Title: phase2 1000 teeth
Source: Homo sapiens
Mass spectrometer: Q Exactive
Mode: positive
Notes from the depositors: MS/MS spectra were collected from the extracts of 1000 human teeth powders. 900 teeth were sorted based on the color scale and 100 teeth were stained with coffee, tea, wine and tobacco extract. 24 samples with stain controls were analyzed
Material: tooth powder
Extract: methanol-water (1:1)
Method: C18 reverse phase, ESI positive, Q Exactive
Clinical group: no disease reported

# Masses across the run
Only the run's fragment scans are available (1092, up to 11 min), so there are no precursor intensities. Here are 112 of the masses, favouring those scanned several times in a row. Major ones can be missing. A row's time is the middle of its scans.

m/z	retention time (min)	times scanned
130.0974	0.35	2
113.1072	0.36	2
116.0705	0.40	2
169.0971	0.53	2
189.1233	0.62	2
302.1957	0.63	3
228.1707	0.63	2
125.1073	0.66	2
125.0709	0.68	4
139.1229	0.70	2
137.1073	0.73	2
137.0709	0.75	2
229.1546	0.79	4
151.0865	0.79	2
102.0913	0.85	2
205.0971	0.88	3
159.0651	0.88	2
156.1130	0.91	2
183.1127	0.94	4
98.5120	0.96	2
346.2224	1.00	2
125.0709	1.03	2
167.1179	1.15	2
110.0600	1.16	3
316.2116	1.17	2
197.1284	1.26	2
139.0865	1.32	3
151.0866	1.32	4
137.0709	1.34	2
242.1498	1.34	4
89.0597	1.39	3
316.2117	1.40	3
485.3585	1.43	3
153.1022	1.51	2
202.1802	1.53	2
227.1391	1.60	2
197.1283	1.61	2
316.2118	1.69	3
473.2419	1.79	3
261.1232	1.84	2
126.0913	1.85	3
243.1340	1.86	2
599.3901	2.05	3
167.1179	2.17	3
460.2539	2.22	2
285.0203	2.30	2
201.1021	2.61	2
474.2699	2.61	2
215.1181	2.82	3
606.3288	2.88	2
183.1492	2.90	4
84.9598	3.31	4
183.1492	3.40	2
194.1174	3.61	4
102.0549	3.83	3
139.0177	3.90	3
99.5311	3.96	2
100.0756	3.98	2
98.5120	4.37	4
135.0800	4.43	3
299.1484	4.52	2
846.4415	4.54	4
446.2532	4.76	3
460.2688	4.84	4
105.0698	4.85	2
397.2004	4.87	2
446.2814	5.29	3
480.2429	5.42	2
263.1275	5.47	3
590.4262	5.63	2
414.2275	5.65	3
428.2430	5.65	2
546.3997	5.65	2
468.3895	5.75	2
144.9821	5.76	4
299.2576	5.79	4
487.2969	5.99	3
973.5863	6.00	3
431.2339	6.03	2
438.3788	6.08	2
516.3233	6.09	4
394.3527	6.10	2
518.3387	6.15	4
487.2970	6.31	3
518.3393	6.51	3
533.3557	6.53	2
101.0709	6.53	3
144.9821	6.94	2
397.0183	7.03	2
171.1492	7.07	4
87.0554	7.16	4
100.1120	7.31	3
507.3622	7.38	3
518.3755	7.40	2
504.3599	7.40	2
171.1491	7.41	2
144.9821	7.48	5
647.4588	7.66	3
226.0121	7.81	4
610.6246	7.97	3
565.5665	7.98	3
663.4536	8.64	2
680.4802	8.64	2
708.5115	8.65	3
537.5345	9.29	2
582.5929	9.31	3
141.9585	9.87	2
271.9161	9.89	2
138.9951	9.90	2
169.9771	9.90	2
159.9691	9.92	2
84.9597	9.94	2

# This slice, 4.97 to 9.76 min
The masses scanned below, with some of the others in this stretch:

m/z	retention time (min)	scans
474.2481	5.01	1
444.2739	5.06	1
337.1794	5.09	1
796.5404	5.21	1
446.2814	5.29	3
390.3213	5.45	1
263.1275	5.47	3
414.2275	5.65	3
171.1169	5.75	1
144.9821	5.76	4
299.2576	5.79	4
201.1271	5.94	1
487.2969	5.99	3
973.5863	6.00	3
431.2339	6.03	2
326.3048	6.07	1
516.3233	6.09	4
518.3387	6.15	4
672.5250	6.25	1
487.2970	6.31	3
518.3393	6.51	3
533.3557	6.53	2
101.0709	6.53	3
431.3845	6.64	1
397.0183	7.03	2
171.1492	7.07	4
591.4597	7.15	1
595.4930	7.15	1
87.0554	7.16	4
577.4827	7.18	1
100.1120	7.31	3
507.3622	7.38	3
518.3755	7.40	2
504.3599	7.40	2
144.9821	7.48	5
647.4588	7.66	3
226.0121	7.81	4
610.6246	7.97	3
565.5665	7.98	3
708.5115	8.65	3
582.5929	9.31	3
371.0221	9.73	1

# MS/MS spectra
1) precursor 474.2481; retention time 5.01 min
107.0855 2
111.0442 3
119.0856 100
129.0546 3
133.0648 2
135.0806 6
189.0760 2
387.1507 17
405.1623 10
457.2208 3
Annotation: C25H33N5NaO3+ fits the precursor's mass; [M+Na]+ of C25H33N5O3. Structure not assigned.
Assigned peaks:
135.0806 C9H11O+
119.0856 C9H11+

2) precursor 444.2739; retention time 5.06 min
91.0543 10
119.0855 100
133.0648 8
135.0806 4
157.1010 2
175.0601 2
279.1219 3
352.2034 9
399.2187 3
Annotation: Best ion formula, uncertain: C26H38NO5+. This ion alone may not settle the call.
Assigned peaks:
135.0806 C9H11O+
133.0648 C9H9O+
119.0855 C9H11+
91.0543 C7H7+

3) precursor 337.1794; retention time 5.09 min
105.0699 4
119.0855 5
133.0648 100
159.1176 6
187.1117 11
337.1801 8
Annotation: Best ion formula, uncertain: C22H25O3+.
Assigned peaks:
337.1801 precursor
187.1117 C13H15O+
159.1176 C12H15+
133.0648 C9H9O+
119.0855 C9H11+
105.0699 C8H9+

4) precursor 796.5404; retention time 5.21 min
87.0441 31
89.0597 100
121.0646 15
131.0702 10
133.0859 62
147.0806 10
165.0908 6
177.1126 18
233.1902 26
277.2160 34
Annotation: Likely formula C40H74O14 ([M+NH4]+, ion C40H78NO14+). Likely class: Benzene and substituted derivatives.
Chance of each structure for C40H74O14 [M+NH4]+:
Triton X-100.13, CC(C)(C)CC(C)(C)c1ccc(OCCOCCOCCOCCOCCOCCOCCOCCOCCOCCOCCOCCOCCO)cc1: 48%
CCCCCCCCc1ccc(OCCOCCOCCOCCOCCOCCOCCOCCOCCOCCOCCOCCOCCO)cc1: 15%
none of these: 37%
Assigned peaks:
277.2160 C18H29O2+
233.1902 C16H25O+
177.1126 C8H17O4+
165.0908 C10H13O2+
147.0806 C10H11O+
133.0859 C6H13O3+
131.0702 C6H11O3+
121.0646 C8H9O+
89.0597 C4H9O2+
87.0441 C4H7O2+

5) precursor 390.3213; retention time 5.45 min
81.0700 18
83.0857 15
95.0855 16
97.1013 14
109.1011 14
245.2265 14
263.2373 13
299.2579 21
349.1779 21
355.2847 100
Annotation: Ion formula C21H44NO5+; adduct and structure open.
Assigned peaks:
355.2847 C21H39O4+
299.2579 C18H35O3+
263.2373 C18H31O+
245.2265 C18H29+
109.1011 C8H13+
97.1013 C7H13+
95.0855 C7H11+
83.0857 C6H11+
81.0700 C6H9+

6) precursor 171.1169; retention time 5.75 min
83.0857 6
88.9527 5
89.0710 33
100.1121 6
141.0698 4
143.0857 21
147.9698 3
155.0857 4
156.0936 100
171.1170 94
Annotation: Ion formula C13H15+; adduct and structure open.
Assigned peaks:
171.1170 precursor
156.0936 C12H12+•
155.0857 C12H11+
143.0857 C11H11+
141.0698 C11H9+
83.0857 C6H11+

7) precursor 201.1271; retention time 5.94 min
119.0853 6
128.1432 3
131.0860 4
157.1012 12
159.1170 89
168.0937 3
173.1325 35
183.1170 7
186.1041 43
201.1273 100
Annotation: Ion formula C14H17O+; adduct and structure open.
Assigned peaks:
201.1273 precursor
186.1041 C13H14O+•
183.1170 C14H15+
173.1325 C13H17+
159.1170 C12H15+
157.1012 C12H13+
131.0860 C10H11+
119.0853 C9H11+

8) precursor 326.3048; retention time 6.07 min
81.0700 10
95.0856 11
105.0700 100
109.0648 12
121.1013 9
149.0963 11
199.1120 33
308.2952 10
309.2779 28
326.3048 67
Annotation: Ion formula C20H40NO2+; adduct and structure open.
Assigned peaks:
326.3048 precursor
309.2779 C20H37O2+
308.2952 C20H38NO+
149.0963 C10H13O+
121.1013 C9H13+
109.0648 C7H9O+
105.0700 C8H9+
95.0856 C7H11+
81.0700 C6H9+

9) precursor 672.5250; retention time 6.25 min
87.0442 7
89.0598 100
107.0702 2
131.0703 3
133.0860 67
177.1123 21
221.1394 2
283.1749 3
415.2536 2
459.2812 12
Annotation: Likely formula C34H70O11 ([M+NH4]+, ion C34H74NO11+). Likely class: Organooxygen compounds.
Chance of each structure for C34H70O11 [M+NH4]+:
CCCCCCCCCCCCCCOCCOCCOCCOCCOCCOCCOCCOCCOCCOCCO: 28%
CCCCCCCCCCCCC(C)OCCOCCOCCOCCOCCOCCOCCOCCOCCOCCO (in silico): 5%
none of these: 67%
Assigned peaks:
459.2812 C20H43O11+
177.1123 C8H17O4+
133.0860 C6H13O3+
89.0598 C4H9O2+
87.0442 C4H7O2+

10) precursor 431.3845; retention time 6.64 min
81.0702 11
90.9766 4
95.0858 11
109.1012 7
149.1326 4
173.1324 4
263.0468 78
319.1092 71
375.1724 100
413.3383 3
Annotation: Small ions: 109.1012 C8H13+, 95.0858 C7H11+, 81.0702 C6H9+. No confident formula. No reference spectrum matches.

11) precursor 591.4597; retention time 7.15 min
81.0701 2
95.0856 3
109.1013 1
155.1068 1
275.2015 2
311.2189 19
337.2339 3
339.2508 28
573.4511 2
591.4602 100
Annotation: Best ion formula, uncertain: C34H64NaO6+.
Assigned peaks:
591.4602 precursor
573.4511 C34H62NaO5+
339.2508 C18H36NaO4+
337.2339 C18H34NaO4+
311.2189 C16H32NaO4+
275.2015 C18H27O2+
155.1068 C9H15O2+
109.1013 C8H13+
95.0856 C7H11+
81.0701 C6H9+

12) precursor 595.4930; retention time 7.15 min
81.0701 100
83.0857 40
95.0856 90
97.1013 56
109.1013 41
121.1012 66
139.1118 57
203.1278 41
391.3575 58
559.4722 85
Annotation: Ion formula C36H67O6+; adduct and structure open. Likely class: Fatty Acyls.
Assigned peaks:
559.4722 C36H63O4+
391.3575 C26H47O2+
203.1278 C10H19O4+
139.1118 C9H15O+
121.1012 C9H13+
109.1013 C8H13+
97.1013 C7H13+
95.0856 C7H11+
83.0857 C6H11+
81.0701 C6H9+

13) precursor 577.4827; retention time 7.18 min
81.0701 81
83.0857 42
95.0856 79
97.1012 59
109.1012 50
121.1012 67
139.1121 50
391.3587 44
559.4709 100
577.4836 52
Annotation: Ion formula C36H65O5+; adduct and structure open.
Assigned peaks:
577.4836 precursor
559.4709 C36H63O4+
391.3587 C26H47O2+
139.1121 C9H15O+
121.1012 C9H13+
109.1012 C8H13+
97.1012 C7H13+
95.0856 C7H11+
83.0857 C6H11+
81.0701 C6H9+

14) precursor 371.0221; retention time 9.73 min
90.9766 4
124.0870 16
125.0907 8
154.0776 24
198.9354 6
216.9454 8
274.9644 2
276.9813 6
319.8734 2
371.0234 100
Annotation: Likely inorganic or metal-containing ion.

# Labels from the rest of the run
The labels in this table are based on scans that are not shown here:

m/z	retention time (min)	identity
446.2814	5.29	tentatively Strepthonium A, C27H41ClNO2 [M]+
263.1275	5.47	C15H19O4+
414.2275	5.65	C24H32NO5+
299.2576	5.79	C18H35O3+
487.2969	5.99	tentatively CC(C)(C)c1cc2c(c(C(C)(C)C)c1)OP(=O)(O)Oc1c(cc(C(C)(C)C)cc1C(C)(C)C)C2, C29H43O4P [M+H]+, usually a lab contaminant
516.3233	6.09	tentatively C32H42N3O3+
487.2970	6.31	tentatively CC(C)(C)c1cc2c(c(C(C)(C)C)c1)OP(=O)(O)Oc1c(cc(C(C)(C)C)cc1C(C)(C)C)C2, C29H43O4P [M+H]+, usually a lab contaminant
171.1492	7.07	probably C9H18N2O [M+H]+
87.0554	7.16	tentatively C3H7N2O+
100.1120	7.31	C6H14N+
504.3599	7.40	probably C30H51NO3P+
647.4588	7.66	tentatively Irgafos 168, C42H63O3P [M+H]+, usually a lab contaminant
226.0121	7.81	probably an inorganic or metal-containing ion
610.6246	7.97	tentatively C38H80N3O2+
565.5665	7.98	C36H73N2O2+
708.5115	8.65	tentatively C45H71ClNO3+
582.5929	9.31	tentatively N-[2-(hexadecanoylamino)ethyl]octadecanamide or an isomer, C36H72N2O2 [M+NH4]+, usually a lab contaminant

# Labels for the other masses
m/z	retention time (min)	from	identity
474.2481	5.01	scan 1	probably C25H33N5O3 [M+Na]+
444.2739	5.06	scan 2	tentatively C26H38NO5+
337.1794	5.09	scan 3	tentatively C22H25O3+
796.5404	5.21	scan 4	probably C40H74O14 [M+NH4]+, in a PEG-type series, so probably a contaminant
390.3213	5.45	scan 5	C21H44NO5+
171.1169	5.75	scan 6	C13H15+
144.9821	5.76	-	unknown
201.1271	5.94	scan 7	C14H17O+
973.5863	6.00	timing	probably [2M+H]+ of the molecule that gives 487.2969 (C29H43O4P), usually a lab contaminant
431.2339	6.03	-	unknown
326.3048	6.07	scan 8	C20H40NO2+
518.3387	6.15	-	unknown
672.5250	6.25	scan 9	probably C34H70O11 [M+NH4]+
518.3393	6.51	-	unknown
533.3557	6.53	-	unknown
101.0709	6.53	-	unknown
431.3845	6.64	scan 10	unknown
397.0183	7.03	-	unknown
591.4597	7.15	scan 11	tentatively C34H64NaO6+
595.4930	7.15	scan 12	C36H67O6+
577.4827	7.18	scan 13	C36H65O5+
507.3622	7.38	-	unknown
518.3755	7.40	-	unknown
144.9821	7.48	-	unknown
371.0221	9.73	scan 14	probably an inorganic or metal-containing ion

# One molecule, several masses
- At 5.99 min, 2 masses probably come from one molecule, tentatively CC(C)(C)c1cc2c(c(C(C)(C)C)c1)OP(=O)(O)Oc1c(cc(C(C)(C)C)cc1C(C)(C)C)C2 (C29H43O4P), usually a lab contaminant: 487.2969 [M+H]+ and 973.5863 [2M+H]+.